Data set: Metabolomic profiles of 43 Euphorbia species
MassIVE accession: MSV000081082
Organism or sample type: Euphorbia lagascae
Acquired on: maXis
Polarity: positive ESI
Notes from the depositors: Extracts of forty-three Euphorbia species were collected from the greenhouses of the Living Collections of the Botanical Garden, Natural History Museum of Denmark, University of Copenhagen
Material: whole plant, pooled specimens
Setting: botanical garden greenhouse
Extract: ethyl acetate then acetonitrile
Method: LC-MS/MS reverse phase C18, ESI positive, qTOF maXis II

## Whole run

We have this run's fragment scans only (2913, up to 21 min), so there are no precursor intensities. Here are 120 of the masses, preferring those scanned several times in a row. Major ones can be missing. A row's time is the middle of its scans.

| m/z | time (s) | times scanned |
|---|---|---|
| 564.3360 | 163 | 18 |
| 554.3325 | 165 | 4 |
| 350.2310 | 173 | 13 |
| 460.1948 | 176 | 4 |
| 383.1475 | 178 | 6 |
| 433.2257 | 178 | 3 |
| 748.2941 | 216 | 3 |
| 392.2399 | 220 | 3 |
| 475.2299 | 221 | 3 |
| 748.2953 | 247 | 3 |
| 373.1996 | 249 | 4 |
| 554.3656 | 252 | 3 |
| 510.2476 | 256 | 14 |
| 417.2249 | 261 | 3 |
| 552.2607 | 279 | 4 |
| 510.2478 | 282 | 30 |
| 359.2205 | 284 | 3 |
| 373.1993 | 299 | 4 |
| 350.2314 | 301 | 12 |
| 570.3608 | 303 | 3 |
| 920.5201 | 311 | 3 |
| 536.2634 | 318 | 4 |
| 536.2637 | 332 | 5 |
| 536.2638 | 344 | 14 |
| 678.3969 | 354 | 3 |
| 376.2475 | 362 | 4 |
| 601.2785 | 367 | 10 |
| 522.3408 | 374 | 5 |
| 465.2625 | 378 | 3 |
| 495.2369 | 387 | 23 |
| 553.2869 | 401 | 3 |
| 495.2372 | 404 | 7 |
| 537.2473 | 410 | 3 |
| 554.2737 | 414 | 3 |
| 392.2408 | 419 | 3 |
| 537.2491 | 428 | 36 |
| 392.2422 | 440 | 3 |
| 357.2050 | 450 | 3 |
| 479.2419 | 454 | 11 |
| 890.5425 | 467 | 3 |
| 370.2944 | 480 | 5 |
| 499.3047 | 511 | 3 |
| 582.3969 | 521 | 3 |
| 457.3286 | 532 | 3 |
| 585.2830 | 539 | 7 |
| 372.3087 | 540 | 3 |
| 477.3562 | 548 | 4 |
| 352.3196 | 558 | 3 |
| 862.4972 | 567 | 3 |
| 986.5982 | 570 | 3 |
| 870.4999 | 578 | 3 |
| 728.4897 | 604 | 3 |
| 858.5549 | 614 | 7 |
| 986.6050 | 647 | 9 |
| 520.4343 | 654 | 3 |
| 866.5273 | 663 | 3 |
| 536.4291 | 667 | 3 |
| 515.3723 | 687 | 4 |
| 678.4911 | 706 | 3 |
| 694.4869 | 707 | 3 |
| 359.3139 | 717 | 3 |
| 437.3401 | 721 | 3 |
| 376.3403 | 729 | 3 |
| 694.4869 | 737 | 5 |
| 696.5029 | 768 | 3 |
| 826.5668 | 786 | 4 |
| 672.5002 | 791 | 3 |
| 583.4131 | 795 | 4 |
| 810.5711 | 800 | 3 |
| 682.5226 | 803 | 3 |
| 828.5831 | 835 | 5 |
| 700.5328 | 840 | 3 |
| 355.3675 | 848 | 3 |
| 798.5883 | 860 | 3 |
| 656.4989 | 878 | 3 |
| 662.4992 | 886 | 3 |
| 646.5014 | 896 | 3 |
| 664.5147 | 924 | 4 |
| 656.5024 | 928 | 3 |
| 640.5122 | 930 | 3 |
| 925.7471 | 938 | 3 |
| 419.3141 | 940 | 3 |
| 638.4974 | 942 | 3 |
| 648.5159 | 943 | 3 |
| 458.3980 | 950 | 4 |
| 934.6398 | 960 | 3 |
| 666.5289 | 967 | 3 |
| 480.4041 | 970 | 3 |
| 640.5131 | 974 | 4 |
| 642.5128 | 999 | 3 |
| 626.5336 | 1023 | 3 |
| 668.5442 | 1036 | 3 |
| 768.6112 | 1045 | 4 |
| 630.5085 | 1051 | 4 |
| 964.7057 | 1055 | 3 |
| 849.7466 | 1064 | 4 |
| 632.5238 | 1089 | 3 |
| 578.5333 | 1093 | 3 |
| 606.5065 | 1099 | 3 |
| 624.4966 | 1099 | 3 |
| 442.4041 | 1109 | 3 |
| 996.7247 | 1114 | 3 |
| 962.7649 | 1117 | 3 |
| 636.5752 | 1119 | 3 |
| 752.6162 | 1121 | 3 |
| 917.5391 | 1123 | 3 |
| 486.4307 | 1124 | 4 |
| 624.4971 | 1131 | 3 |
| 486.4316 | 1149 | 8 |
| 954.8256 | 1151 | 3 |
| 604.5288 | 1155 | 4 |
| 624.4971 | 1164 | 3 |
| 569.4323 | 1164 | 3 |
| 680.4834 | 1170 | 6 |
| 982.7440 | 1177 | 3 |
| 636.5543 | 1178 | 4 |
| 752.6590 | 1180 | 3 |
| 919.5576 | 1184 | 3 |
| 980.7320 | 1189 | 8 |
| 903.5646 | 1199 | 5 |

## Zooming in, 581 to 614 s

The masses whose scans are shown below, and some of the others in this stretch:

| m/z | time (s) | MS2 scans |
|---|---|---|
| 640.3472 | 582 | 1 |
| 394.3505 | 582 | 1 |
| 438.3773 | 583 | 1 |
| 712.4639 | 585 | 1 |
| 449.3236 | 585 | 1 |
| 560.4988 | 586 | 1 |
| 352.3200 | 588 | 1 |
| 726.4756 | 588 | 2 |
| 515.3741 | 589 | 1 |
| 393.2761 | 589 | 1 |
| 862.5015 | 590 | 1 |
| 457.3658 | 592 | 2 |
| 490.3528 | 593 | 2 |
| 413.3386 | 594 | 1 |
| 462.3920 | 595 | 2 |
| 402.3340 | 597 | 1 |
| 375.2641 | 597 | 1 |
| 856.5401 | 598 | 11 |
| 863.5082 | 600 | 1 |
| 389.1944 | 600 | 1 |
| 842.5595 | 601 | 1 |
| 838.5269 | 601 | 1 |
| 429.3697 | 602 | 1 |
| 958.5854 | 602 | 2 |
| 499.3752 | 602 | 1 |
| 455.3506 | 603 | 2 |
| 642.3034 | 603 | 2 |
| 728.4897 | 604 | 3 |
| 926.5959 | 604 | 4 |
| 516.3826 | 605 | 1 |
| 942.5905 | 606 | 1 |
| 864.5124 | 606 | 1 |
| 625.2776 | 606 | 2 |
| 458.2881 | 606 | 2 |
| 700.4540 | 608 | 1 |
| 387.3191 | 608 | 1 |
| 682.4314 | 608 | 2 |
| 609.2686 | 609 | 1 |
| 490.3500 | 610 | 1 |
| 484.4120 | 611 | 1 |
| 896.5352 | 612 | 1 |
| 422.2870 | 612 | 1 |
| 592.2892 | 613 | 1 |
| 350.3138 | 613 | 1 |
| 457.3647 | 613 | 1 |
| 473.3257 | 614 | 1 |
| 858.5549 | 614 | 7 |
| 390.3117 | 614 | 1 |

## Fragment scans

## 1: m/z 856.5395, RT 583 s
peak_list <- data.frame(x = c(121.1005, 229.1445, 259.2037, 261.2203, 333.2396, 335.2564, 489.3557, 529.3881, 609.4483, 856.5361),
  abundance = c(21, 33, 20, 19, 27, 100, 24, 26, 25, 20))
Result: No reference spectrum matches. No formula scored well.

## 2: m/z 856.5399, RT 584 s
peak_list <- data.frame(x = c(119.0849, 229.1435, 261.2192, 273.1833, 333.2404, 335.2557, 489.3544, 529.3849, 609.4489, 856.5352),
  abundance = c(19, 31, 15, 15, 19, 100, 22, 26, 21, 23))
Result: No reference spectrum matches. No formula scored well. Fragments with one fitting formula: 119.0849 C9H11+.

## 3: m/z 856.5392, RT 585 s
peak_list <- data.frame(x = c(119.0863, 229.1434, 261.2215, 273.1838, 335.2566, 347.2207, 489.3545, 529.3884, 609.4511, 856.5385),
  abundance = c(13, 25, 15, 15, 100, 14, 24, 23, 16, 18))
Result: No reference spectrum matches. No formula scored well.

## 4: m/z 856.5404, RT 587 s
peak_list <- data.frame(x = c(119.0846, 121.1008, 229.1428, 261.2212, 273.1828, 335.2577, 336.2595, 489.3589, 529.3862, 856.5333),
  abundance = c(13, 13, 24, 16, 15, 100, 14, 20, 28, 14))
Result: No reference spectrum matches. No formula scored well. Fragments with one fitting formula: 119.0846 C9H11+.

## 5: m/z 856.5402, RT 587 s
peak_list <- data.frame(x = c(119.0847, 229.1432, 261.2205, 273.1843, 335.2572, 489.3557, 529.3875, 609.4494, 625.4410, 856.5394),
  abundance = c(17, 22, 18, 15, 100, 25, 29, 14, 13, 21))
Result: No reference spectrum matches. No formula scored well. Fragments with one fitting formula: 119.0847 C9H11+.

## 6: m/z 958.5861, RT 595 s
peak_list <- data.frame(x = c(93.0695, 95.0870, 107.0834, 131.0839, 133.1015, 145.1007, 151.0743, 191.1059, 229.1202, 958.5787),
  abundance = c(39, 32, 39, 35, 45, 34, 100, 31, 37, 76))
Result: Best ion formula, uncertain: C53H84NO14+.
Annotated peaks: 93.0695 C7H9+; 131.0839 C10H11+; 145.1007 C11H13+; 151.0743 C9H11O2+; 191.1059 C12H15O2+; 229.1202 C15H17O2+; 958.5787 precursor

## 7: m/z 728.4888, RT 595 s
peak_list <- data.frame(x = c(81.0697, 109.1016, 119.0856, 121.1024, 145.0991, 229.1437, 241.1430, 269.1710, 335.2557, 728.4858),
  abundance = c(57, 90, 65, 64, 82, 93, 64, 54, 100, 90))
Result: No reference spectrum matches. No formula scored well. Fragments with one fitting formula: 81.0697 C6H9+.

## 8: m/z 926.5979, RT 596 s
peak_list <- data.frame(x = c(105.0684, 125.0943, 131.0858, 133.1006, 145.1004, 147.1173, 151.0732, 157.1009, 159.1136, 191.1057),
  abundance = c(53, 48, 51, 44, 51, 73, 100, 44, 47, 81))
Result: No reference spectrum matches. No formula scored well. Fragments with one fitting formula: 145.1004 C11H13+, 105.0684 C8H9+.

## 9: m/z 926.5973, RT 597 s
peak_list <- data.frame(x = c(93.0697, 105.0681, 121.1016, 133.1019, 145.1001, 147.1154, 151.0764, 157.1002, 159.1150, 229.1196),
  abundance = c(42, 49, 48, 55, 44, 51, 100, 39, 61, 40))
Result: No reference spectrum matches. No formula scored well. Fragments with one fitting formula: 159.1150 C12H15+, 157.1002 C12H13+, 145.1001 C11H13+, 93.0697 C7H9+.

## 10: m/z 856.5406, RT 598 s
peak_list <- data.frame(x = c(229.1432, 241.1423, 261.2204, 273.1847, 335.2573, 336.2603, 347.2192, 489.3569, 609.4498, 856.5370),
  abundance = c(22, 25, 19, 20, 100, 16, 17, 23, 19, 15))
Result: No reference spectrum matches. No formula scored well.

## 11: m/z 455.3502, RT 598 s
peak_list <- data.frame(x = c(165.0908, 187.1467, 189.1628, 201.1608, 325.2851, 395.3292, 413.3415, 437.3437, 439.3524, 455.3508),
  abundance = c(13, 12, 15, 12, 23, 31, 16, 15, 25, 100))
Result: Composition C30H47O3+; not identified further.

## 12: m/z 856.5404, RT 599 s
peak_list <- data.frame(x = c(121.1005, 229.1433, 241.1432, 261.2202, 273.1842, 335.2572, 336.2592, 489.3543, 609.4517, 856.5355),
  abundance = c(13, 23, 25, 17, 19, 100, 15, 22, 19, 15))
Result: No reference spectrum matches. No formula scored well.

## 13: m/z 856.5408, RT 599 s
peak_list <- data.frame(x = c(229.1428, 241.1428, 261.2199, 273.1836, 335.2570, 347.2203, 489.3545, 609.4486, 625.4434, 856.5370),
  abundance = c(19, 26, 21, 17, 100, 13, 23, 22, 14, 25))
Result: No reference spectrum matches. No formula scored well.

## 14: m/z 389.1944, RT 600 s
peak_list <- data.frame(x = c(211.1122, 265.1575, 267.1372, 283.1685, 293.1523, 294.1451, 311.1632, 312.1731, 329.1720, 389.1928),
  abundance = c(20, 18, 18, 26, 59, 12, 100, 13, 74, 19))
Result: Likely formula C22H28O6 ([M+H]+, ion C22H29O6+). Class: Prenol lipids.
Annotated peaks: 265.1575 C19H21O+; 267.1372 C18H19O2+; 283.1685 C19H23O2+; 293.1523 C20H21O2+; 294.1451 C16H22O5+•; 311.1632 C20H23O3+ (C2H6O3 lost); 329.1720 C20H25O4+ (C2H4O2 lost); 389.1928 precursor

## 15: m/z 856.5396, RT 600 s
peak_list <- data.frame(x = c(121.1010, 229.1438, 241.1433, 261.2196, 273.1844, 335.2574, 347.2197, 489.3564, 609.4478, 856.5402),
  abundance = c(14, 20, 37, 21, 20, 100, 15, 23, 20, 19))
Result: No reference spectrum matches. No formula scored well.

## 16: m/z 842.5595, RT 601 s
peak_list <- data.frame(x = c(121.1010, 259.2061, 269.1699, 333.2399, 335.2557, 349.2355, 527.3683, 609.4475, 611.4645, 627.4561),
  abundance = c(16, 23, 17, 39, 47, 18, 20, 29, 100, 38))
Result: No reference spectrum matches. No formula scored well.

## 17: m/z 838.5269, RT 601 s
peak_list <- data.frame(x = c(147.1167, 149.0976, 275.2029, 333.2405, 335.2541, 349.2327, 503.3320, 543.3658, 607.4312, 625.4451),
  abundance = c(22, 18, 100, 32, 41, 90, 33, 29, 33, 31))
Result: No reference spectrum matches. No formula scored well.

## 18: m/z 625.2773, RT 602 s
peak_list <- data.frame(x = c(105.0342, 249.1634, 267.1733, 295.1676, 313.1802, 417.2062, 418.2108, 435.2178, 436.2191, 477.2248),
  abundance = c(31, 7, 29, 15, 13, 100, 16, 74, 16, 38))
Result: Likely formula C38H40O8 ([M+H]+, ion C38H41O8+).

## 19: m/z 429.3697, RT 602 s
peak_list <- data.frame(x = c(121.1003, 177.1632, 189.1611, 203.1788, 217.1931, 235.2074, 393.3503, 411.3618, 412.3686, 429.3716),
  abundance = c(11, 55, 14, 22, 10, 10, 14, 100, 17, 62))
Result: Likely formula C29H48O2 ([M+H]+, ion C29H49O2+).

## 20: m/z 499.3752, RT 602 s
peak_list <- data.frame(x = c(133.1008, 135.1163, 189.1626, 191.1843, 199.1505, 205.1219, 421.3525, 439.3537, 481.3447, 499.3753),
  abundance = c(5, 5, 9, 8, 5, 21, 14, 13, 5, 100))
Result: Best ion formula, uncertain: C32H51O4+.

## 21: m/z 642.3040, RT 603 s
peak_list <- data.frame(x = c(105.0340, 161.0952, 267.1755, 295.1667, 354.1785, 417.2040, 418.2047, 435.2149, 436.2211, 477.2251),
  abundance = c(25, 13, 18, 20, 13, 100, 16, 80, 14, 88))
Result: Appears at about the same time as scan 18, and together they fit one molecule, C38H40O8, as [M+H]+ there and [M+NH4]+ here. So this ion is probably C38H44NO8+.
Annotated peaks: 161.0952 C11H13O+; 295.1667 C20H23O2+; 354.1785 C22H26O4+•; 417.2040 C27H29O4+; 435.2149 C27H31O5+; 477.2251 C29H33O6+

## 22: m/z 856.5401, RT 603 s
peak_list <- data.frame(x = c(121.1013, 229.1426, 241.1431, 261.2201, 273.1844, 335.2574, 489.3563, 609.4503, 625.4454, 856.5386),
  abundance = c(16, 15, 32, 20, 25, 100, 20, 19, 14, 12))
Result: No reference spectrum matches. No formula scored well.

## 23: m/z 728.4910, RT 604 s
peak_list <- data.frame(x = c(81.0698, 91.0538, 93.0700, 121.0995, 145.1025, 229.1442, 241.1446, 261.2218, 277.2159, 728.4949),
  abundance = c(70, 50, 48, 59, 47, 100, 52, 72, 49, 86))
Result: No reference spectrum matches. No formula scored well. Fragments with one fitting formula: 93.0700 C7H9+, 91.0538 C7H7+, 81.0698 C6H9+.

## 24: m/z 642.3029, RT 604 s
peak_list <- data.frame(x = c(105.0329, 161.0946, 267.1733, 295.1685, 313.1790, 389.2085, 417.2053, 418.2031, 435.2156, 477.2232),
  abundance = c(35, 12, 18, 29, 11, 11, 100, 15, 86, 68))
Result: Comes out with scan 18, and the two masses fit one molecule, C38H40O8, as [M+H]+ there and [M+NH4]+ here. So this ion is probably C38H44NO8+.
Annotated peaks: 105.0329 C7H5O+; 161.0946 C11H13O+; 267.1733 C19H23O+; 295.1685 C20H23O2+; 313.1790 C20H25O3+; 389.2085 C26H29O3+; 417.2053 C30H27NO+•; 477.2232 C29H33O6+

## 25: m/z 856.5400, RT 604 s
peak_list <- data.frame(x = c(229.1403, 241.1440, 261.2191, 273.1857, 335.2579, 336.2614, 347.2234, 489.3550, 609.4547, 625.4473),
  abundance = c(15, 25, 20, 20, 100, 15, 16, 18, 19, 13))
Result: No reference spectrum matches. No formula scored well.

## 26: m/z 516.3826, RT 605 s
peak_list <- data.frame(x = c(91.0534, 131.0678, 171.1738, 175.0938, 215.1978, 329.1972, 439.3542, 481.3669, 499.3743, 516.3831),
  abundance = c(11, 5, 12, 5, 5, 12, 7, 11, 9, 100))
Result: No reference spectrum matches. No formula scored well. Fragments with one fitting formula: 171.1738 C11H23O+, 91.0534 C7H7+.

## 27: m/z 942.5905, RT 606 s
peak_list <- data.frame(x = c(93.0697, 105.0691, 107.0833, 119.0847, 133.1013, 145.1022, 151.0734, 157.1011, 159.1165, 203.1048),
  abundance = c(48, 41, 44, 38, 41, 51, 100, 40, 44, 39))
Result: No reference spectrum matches. No formula scored well. Fragments with one fitting formula: 159.1165 C12H15+, 119.0847 C9H11+, 105.0691 C8H9+, 93.0697 C7H9+.

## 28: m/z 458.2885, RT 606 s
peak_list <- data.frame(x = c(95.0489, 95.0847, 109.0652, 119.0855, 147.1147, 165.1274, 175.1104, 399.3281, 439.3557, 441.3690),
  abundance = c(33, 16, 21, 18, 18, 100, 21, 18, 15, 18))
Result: Composition C27H40NO5+; not identified further. A better scan would help confirm this.

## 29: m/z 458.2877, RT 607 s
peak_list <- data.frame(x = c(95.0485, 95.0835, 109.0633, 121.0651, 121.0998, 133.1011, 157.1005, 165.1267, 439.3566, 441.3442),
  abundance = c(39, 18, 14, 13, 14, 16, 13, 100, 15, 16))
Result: Best ion formula, uncertain: C27H40NO5+.
Annotated peaks: 95.0485 C6H7O+; 109.0633 C7H9O+; 157.1005 C12H13+; 165.1267 C11H17O+

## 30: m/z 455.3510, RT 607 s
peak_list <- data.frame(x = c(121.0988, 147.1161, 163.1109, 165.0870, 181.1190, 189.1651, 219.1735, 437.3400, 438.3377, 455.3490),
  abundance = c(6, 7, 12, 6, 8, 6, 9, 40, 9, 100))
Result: Composition C30H47O3+; not identified further.
Candidates for C30H46O3 [M+H]+, with the chance of each: Abruslactone A, CC12CC(OC1=O)C1(C)CCC3(C)C(=CCC4C5(C)CCC(O)C(C)(C)C5CCC43C)C1C2, p=10%; Ganoderic Acid Y, CC(=CCCC(C)C1CCC2(C)C3=CCC4C(C)(CCC(O)C4(C)C)C3=CCC12C)C(=O)O, p=5%; not listed, p=85%
Annotated peaks: 163.1109 C11H15O+; 219.1735 C15H23O+; 437.3400 C30H45O2+ (H2O lost); 455.3490 precursor

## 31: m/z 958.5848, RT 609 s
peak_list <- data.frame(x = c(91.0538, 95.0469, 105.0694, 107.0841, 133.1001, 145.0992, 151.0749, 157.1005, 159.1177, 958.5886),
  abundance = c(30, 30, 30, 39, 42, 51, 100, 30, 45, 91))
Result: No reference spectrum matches. No formula scored well. Fragments with one fitting formula: 157.1005 C12H13+, 151.0749 C9H11O2+, 145.0992 C11H13+, 107.0841 C8H11+, 105.0694 C8H9+, 91.0538 C7H7+.

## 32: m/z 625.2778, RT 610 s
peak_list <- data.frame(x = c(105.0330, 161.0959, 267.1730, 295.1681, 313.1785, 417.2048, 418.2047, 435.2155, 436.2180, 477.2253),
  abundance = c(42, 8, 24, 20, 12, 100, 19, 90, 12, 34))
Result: Likely formula C38H40O8 ([M+H]+, ion C38H41O8+). Class: Prenol lipids.
Annotated peaks: 105.0330 C7H5O+; 267.1730 C19H23O+; 295.1681 C20H23O2+; 313.1785 C20H25O3+; 417.2048 C27H29O4+; 435.2155 C27H31O5+; 477.2253 C29H33O6+

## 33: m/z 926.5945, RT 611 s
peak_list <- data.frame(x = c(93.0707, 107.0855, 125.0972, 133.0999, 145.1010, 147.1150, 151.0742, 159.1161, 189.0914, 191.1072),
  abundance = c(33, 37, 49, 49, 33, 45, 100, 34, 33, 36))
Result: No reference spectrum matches. No formula scored well. Fragments with one fitting formula: 159.1161 C12H15+, 145.1010 C11H13+, 107.0855 C8H11+.

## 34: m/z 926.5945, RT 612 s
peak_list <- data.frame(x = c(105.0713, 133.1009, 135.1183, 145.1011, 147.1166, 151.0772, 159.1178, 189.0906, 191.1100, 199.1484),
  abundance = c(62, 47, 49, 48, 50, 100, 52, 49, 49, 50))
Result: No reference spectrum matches. No formula scored well.

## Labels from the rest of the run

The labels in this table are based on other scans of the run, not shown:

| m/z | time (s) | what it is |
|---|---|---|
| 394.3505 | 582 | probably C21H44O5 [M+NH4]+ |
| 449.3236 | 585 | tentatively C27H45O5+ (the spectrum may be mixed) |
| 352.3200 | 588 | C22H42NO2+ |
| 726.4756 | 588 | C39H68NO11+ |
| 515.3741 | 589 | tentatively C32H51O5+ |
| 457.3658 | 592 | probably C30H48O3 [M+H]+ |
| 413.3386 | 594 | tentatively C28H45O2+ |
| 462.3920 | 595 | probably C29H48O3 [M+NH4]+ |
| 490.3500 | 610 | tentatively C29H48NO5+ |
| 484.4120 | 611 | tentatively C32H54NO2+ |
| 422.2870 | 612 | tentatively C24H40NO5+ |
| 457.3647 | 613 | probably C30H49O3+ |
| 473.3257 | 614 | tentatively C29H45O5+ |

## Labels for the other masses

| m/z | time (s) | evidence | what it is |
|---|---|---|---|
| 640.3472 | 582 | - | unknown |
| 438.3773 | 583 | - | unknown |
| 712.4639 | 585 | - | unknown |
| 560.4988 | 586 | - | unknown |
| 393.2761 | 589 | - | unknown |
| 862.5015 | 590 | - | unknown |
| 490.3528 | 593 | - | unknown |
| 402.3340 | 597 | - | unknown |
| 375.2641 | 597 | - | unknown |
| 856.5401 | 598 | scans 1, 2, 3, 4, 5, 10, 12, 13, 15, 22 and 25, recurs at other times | unknown (perhaps background, or a peak's tail) |
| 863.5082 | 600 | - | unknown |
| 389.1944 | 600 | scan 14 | probably C22H28O6 [M+H]+ |
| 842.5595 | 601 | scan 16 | unknown |
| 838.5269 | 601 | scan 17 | unknown |
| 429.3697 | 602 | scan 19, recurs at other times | probably C29H48O2 [M+H]+ (perhaps background, or a peak's tail) |
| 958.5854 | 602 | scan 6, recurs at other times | tentatively C53H84NO14+ (perhaps background, or a peak's tail) |
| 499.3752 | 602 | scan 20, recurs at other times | tentatively C32H51O4+ (perhaps background, or a peak's tail) |
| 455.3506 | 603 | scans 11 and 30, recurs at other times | probably C30H47O3+ (perhaps background, or a peak's tail) |
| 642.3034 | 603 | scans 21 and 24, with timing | probably [M+NH4]+ of the molecule that gives 625.2776 (C38H40O8) |
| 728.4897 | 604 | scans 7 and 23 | unknown |
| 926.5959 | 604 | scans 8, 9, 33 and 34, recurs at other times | unknown (perhaps background, or a peak's tail) |
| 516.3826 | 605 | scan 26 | unknown |
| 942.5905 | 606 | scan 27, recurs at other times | unknown (perhaps background, or a peak's tail) |
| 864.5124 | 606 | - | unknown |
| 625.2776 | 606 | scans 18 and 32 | probably C38H40O8 [M+H]+ |
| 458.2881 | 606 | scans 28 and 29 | probably C27H40NO5+ |
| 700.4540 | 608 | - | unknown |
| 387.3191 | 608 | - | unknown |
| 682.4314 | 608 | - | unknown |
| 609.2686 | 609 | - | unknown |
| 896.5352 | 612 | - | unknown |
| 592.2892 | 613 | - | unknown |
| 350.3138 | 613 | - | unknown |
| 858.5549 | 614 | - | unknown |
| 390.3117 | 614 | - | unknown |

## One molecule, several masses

- At 606 s, 2 masses probably come from one molecule, C38H40O8: 625.2776 [M+H]+ and 642.3034 [M+NH4]+.